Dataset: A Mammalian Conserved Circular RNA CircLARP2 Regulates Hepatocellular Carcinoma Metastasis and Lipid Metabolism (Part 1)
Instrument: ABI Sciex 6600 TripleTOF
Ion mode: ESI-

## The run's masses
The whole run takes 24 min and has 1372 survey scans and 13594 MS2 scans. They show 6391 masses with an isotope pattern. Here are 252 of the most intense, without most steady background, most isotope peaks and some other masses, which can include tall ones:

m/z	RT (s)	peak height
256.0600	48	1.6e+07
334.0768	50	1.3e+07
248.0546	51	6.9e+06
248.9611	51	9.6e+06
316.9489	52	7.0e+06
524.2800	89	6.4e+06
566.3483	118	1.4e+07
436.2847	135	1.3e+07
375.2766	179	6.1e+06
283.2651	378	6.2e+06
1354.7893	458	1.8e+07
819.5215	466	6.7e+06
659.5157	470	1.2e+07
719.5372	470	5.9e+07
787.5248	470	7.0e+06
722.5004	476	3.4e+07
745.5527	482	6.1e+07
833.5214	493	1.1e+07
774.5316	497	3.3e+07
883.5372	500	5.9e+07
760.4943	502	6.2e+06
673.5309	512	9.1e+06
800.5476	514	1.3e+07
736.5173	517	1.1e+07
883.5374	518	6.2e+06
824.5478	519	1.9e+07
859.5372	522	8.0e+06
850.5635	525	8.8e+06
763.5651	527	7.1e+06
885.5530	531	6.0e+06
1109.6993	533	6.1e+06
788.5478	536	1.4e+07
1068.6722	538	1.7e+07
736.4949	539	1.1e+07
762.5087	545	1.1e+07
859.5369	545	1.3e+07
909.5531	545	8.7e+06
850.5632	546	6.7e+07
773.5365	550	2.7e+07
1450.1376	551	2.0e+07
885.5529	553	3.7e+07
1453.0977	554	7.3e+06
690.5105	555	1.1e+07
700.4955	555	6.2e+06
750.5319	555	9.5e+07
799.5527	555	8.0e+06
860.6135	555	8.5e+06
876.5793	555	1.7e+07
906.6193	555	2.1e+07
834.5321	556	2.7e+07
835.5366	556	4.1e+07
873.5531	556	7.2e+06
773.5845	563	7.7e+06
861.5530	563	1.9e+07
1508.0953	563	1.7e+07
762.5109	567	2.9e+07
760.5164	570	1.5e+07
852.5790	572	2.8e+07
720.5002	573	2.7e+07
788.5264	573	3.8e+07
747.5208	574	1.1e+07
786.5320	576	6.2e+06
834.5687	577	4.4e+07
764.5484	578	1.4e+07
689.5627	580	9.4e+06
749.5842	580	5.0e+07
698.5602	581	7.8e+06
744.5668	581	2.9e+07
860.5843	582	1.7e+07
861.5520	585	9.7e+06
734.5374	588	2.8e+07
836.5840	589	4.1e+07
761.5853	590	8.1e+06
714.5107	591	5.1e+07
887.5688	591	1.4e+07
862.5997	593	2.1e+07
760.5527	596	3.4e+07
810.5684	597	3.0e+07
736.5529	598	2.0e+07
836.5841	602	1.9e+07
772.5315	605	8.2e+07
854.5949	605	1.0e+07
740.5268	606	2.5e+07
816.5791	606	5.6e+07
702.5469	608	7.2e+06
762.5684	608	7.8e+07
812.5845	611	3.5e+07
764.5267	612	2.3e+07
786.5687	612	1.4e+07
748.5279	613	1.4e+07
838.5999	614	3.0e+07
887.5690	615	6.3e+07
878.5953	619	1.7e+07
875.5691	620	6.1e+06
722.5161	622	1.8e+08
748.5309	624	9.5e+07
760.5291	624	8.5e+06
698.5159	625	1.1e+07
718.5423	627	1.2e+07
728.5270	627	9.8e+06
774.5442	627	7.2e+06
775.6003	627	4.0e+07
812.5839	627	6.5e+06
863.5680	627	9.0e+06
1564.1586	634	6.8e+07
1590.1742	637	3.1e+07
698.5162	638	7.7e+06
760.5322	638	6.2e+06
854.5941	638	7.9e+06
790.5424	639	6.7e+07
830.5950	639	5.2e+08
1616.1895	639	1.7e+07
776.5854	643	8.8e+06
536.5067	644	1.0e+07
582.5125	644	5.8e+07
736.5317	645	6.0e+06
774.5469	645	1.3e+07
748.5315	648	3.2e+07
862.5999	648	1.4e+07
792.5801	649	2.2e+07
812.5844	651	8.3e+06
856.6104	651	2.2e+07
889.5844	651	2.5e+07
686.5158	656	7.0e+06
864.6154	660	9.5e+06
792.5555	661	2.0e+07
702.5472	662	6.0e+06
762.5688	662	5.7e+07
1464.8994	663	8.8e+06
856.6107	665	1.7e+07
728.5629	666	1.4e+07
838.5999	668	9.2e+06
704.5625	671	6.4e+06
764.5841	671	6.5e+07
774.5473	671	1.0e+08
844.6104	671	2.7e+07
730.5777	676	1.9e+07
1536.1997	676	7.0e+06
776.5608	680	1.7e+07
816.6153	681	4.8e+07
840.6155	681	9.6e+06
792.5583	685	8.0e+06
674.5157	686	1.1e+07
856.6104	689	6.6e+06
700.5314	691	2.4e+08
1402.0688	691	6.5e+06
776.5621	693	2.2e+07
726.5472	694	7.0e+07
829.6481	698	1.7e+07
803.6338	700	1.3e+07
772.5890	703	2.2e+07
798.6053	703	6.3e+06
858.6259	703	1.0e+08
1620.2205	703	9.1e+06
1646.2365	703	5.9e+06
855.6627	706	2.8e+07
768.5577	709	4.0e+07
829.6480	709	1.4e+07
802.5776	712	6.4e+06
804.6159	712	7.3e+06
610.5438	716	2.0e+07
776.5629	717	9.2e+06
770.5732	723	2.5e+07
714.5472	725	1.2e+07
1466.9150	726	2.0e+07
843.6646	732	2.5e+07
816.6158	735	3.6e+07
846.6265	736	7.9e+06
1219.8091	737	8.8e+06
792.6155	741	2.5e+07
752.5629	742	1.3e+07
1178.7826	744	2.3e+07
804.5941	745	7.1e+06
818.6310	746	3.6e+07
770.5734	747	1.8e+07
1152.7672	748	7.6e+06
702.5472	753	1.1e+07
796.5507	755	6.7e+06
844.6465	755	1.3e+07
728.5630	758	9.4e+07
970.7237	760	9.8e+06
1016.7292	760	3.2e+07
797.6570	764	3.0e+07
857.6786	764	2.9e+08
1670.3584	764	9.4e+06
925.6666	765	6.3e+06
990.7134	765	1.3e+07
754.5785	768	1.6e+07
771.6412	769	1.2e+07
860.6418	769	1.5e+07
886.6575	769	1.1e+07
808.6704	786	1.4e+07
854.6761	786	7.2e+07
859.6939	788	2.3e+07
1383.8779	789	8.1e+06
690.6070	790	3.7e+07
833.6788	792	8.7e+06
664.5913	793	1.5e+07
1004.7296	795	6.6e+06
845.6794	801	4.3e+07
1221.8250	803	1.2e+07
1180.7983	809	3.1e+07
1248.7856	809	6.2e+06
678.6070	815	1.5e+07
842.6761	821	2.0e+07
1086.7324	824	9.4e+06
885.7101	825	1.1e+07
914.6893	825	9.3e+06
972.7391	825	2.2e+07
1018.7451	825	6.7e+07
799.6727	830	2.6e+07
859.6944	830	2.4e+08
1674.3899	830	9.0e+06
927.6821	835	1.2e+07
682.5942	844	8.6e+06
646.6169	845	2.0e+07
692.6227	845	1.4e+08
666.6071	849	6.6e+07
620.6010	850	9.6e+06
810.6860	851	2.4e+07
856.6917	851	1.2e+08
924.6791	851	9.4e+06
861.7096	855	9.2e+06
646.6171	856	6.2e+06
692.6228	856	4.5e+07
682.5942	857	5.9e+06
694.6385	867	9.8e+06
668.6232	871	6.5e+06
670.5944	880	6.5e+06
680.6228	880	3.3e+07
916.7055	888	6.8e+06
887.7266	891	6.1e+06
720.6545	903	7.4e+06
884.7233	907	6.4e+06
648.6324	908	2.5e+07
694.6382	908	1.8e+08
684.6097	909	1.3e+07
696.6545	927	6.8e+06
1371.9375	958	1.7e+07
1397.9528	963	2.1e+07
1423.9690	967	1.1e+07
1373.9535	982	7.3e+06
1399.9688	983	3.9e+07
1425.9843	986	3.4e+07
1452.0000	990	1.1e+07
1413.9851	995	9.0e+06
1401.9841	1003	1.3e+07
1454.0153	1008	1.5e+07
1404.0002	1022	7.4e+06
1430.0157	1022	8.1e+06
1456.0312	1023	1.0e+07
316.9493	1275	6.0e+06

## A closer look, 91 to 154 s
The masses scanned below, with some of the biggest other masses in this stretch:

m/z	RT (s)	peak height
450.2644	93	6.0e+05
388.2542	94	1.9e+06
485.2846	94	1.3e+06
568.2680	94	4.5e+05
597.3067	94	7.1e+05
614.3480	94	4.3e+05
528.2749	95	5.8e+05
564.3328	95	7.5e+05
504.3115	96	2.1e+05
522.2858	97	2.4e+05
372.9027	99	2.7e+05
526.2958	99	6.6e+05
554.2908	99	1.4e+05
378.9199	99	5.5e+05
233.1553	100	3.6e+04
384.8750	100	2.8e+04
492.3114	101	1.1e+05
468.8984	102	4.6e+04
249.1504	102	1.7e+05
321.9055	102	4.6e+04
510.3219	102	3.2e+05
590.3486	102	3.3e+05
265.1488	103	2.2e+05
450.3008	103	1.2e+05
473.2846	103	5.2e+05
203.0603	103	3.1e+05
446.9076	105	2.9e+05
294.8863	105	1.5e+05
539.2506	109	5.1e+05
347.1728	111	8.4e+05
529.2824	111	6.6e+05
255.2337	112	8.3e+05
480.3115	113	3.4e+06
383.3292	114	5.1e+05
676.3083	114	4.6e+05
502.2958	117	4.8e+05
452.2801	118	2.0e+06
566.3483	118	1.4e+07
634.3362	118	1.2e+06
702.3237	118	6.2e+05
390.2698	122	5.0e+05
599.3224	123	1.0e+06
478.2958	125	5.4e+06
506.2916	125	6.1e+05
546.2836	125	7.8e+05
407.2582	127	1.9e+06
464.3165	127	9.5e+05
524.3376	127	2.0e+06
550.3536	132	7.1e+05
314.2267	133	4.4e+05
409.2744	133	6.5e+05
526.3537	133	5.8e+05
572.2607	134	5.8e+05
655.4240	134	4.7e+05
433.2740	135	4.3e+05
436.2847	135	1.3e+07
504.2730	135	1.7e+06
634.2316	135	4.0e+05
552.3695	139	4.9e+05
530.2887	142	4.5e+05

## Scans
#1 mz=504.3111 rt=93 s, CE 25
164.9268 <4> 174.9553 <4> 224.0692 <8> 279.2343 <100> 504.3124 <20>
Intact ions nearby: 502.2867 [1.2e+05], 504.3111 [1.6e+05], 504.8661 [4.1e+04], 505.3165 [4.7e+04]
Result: C25H47NO7P-; most likely C25H48NO7P as [M-H]-. No structure assigned. Confidence 0.97. Class: Glycerophospholipids.
Peaks:
- 504.3124 precursor
- 279.2343 C18H31O2-
- 224.0692 C7H15NO5P-
Candidates for C25H48NO7P [M-H]-, with the chance of each:
- 13% CCCCCC=CCC=CCCCCCCCC(=O)OCC(O)COP(=O)(O)OCCN(C)C (in silico)
- 13% CCCCCC=CCC=CCCCCCCCC(=O)OC(CO)COP(=O)(O)OCCN(C)C
- 74% other

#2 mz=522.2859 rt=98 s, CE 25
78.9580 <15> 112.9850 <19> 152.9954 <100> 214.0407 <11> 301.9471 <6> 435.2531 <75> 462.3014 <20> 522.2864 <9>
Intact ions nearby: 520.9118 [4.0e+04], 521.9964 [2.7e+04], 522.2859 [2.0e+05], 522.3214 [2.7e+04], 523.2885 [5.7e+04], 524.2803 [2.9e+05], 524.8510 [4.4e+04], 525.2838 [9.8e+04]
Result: Ion formula C24H45NO9P-; adduct and structure open. Confidence 0.98. Class: Glycerophospholipids. This scan alone may not settle the call.
Peaks:
- 522.2864 precursor
- 435.2531 C21H40O7P- loss of C3H5NO2
- 214.0407 C9H11O4P-•
- 152.9954 C3H6O5P-

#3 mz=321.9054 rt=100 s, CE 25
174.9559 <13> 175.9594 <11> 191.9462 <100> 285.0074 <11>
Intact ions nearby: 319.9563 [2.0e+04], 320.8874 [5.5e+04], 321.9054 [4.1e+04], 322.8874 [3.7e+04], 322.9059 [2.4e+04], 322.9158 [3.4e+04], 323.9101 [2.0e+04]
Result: Likely inorganic or metal-containing ion. Confidence 0.80.

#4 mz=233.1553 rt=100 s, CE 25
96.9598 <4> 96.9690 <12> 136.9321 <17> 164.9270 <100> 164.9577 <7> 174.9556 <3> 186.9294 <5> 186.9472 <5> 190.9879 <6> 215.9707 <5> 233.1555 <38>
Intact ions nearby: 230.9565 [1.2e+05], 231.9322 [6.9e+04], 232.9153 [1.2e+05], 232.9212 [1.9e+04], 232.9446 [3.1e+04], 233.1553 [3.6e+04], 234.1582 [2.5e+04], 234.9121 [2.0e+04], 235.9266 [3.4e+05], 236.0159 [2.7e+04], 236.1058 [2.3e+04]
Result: Likely inorganic or metal-containing ion. Confidence 0.80. The spectrum may be mixed.

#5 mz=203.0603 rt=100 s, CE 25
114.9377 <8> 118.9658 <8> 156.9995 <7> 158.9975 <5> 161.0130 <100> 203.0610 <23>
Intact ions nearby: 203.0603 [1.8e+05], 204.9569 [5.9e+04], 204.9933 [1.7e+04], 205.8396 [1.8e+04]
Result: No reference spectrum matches. Tentative formulas, best first: C8H12ClN2O2-, score 0.13. Mass differences fit C3H6 to 161.0130.

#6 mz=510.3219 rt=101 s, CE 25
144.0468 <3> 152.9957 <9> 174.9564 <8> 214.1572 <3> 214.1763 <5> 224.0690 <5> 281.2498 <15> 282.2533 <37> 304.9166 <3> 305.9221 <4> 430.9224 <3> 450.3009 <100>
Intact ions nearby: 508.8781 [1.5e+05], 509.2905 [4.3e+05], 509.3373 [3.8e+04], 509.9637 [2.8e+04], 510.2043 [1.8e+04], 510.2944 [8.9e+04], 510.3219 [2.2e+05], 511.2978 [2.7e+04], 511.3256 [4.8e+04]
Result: A weak lead: LPC O-15:1, C23H48NO6P, [M+HCOO]-. Confidence 0.53.
Peaks:
- 450.3009 C22H45NO6P- loss of C2H4O2
- 281.2498 C18H33O2-
- 152.9957 C3H6O5P-

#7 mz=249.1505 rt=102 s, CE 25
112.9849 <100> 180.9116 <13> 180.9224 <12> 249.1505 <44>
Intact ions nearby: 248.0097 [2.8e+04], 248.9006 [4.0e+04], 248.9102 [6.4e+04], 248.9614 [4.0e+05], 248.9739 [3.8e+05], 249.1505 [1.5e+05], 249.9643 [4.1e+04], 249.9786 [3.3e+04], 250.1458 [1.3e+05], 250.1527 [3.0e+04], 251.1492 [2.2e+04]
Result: Best ion formula, uncertain: C15H21O3-. The call may need more than this one scan. The spectrum may be mixed.

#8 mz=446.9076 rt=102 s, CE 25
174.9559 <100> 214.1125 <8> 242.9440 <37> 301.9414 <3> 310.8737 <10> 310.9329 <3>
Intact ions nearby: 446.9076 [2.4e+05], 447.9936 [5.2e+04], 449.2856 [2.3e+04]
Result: Likely inorganic or metal-containing ion. Confidence 0.80.

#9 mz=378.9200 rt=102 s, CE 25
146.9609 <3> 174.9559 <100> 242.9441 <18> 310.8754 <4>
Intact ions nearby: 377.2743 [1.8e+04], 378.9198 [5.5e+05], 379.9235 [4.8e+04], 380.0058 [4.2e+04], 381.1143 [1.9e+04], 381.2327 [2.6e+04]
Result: Likely inorganic or metal-containing ion. Confidence 0.80.

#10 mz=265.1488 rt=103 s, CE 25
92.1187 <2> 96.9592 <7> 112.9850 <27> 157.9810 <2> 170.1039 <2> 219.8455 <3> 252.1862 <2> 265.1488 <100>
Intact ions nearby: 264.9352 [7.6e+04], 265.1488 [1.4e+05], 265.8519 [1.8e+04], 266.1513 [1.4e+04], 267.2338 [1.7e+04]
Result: Best ion formula, uncertain: C12H25O4S-.

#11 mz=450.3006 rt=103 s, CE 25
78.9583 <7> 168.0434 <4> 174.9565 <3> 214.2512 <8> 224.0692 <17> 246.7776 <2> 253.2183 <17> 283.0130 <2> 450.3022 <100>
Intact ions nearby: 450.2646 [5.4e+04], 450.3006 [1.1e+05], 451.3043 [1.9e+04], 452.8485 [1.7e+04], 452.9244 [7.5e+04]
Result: Best ion formula, uncertain: C22H45NO6P-. Another ion of the same compound would help confirm this. Confidence 0.52.
Peaks:
- 450.3022 precursor
- 253.2183 C16H29O2- loss of C6H16NO4P
- 224.0692 C7H15NO5P-
- 168.0434 C4H11NO4P-
- 78.9583 O3P-

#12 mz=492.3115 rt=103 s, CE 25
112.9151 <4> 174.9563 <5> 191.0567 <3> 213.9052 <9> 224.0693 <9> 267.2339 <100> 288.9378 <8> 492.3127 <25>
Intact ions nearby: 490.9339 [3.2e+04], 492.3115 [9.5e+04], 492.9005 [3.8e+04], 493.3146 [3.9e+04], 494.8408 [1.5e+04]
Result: C24H47NO7P-; most likely C24H48NO7P as [M-H]-. No structure assigned. Confidence 0.72. Class: Glycerophospholipids.
Peaks:
- 492.3127 precursor
- 267.2339 C17H31O2-
- 224.0693 C7H15NO5P-
Candidates for C24H48NO7P [M-H]-, with the chance of each:
- 10% CCCCCCCC=CCCCCCCCC(=O)OCC(O)COP(=O)(O)OCCN(C)C (in silico)
- 5% CCCCCCC1CC1CCCCCCCC(=O)OCC(O)COP(=O)(O)OCCN(C)C (in silico)
- 85% other

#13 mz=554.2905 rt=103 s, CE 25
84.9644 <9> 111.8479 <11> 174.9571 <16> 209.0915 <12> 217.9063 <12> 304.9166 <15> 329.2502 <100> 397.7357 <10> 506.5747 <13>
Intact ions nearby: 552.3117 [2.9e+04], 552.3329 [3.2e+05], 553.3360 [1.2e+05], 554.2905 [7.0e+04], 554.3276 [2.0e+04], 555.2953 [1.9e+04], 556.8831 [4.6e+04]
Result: Best ion formula, uncertain: C28H45NO8P-.
Peaks:
- 329.2502 C22H33O2-

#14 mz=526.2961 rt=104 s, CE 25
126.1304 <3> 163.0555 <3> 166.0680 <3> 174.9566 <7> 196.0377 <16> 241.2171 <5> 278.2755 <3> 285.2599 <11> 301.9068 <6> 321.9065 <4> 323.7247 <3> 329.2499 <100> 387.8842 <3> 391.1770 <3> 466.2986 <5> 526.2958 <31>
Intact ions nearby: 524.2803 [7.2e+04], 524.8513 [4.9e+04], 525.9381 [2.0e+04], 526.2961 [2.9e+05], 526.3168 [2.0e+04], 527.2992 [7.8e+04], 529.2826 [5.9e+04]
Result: LPE 22:5, C27H46NO7P, [M-H]-; lysophosphatidylethanolamine by its class-specific fragments. The chain is known only by its carbons and double bonds.
Peaks:
- 526.2958 precursor
- 329.2499 C22H33O2- loss of C5H12NO5P
- 285.2599 C21H33-
- 241.2171 C15H29O2-
- 196.0377 C5H11NO5P-

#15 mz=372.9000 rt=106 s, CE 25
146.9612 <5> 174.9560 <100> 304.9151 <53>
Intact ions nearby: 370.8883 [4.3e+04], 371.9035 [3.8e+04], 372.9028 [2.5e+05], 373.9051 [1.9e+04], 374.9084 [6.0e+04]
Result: Likely inorganic or metal-containing ion. Confidence 0.80.

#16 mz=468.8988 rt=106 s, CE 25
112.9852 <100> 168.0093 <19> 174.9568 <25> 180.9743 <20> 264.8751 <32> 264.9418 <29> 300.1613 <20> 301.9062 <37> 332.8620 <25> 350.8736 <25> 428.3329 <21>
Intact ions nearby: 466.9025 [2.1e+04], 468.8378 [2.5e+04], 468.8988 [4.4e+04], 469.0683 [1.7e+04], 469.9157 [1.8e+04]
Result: Likely inorganic or metal-containing ion. Confidence 0.80.

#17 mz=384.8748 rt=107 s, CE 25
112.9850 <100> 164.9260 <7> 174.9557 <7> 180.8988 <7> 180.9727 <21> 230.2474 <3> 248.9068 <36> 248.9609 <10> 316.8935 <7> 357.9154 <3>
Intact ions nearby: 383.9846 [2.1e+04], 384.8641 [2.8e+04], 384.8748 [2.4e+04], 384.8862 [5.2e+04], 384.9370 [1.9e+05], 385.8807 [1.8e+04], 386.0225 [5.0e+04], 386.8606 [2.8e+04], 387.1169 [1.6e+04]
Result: Likely inorganic or metal-containing ion. Confidence 0.80. The spectrum may be mixed.

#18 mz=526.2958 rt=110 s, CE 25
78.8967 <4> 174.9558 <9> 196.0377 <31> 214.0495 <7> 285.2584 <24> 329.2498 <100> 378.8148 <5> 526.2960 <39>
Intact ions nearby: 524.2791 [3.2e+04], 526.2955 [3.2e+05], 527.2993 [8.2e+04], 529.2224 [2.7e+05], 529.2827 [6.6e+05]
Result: LPE 22:5, C27H46NO7P, [M-H]-; lysophosphatidylethanolamine by its class-specific fragments.
Peaks:
- 526.2960 precursor
- 329.2498 C22H33O2- loss of C5H12NO5P
- 214.0495 C5H13NO6P-
- 196.0377 C5H11NO5P-

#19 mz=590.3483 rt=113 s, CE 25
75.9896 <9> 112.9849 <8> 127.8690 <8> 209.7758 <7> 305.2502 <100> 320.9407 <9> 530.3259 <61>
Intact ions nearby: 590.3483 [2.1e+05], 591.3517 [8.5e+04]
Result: Level 3: LPC 20:3 | C28H52NO7P | [M+HCOO]-.
Peaks:
- 530.3259 C27H49NO7P- loss of C2H4O2
- 305.2502 C20H33O2-

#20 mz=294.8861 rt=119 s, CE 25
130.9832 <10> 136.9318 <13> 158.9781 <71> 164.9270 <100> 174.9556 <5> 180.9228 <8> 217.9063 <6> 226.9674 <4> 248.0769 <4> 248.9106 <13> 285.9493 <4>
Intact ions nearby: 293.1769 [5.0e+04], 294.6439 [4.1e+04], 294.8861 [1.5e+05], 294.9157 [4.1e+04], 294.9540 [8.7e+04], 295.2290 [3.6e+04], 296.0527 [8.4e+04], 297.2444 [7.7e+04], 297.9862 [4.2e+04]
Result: Likely inorganic or metal-containing ion. Confidence 0.80. The spectrum may be mixed.

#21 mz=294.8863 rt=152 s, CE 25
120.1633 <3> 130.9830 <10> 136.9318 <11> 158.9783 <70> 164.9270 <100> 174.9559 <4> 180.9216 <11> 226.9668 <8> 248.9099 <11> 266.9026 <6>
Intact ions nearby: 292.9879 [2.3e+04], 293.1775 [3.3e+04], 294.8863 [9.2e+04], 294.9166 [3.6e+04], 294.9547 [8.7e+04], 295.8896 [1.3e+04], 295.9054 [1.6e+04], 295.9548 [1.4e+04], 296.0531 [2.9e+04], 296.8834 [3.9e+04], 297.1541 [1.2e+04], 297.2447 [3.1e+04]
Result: Likely inorganic or metal-containing ion. Confidence 0.80. The spectrum may be mixed.

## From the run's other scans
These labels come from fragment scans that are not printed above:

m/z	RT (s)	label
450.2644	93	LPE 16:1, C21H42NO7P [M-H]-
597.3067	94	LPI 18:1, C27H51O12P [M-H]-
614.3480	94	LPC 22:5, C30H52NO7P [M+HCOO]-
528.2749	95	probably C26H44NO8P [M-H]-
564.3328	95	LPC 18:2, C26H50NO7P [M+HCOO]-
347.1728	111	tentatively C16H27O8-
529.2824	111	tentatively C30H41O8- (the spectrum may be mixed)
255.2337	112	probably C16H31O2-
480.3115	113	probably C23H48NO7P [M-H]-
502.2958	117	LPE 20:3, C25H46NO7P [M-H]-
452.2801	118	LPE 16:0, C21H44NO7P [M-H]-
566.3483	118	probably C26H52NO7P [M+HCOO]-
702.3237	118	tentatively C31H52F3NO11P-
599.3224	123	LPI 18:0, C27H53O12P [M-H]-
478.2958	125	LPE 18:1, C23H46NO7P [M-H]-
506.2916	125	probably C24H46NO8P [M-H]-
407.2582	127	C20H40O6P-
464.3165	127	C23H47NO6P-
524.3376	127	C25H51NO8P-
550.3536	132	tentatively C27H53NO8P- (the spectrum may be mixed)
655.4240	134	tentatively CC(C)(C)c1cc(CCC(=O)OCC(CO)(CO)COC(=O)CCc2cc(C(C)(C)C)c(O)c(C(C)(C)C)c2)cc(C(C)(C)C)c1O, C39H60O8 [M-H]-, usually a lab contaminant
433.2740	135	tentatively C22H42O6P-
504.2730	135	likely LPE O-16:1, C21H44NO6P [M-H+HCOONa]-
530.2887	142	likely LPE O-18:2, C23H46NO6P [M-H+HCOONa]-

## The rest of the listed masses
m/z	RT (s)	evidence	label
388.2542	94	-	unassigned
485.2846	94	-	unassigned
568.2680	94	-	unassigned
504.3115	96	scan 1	probably C25H48NO7P [M-H]-
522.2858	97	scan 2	probably C24H45NO9P-
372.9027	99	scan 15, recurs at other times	probably an inorganic or metal-containing ion (perhaps background, or a peak's tail)
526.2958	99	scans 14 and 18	LPE 22:5, C27H46NO7P [M-H]-
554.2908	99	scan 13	tentatively C28H45NO8P-
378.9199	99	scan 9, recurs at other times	probably an inorganic or metal-containing ion (perhaps background, or a peak's tail)
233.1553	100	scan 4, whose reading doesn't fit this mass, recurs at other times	unassigned (perhaps background, or a peak's tail)
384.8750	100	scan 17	probably an inorganic or metal-containing ion
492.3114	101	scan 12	probably C24H48NO7P [M-H]-
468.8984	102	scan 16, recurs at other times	probably an inorganic or metal-containing ion (perhaps background, or a peak's tail)
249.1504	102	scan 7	tentatively C15H21O3- (the spectrum may be mixed)
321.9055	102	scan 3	probably an inorganic or metal-containing ion
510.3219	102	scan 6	tentatively LPC O-15:1, C23H48NO6P [M+HCOO]-
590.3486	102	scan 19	LPC 20:3, C28H52NO7P [M+HCOO]-
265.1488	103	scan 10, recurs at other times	tentatively C12H25O4S- (perhaps background, or a peak's tail)
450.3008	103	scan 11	tentatively C22H45NO6P-
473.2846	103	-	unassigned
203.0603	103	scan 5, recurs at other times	unassigned (perhaps background, or a peak's tail)
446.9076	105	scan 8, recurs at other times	probably an inorganic or metal-containing ion (perhaps background, or a peak's tail)
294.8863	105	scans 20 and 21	probably an inorganic or metal-containing ion
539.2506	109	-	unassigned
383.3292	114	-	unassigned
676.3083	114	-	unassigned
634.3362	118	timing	probably [M+HCOO+HCOONa]- of the molecule that gives 566.3483 (C26H52NO7P)
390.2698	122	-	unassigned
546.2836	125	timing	probably [M-H+HCOONa]- of the molecule that gives 478.2958 (LPE 18:1)
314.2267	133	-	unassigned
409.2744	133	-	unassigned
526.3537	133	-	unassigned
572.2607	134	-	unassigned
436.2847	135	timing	probably [M-H]- of the molecule that gives 504.2730 (likely LPE O-16:1)
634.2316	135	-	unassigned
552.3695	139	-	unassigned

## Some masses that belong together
- At 118 s, 2 masses probably come from one molecule, C26H52NO7P: 566.3483 [M+HCOO]- and 634.3362 [M+HCOO+HCOONa]-.
- At 125 s, 2 masses probably come from one molecule, LPE 18:1 (C23H46NO7P): 478.2958 [M-H]- and 546.2836 [M-H+HCOONa]-.
- At 135 s, 2 masses probably come from one molecule, likely LPE O-16:1 (C21H44NO6P): 504.2730 [M-H+HCOONa]- and 436.2847 [M-H]-.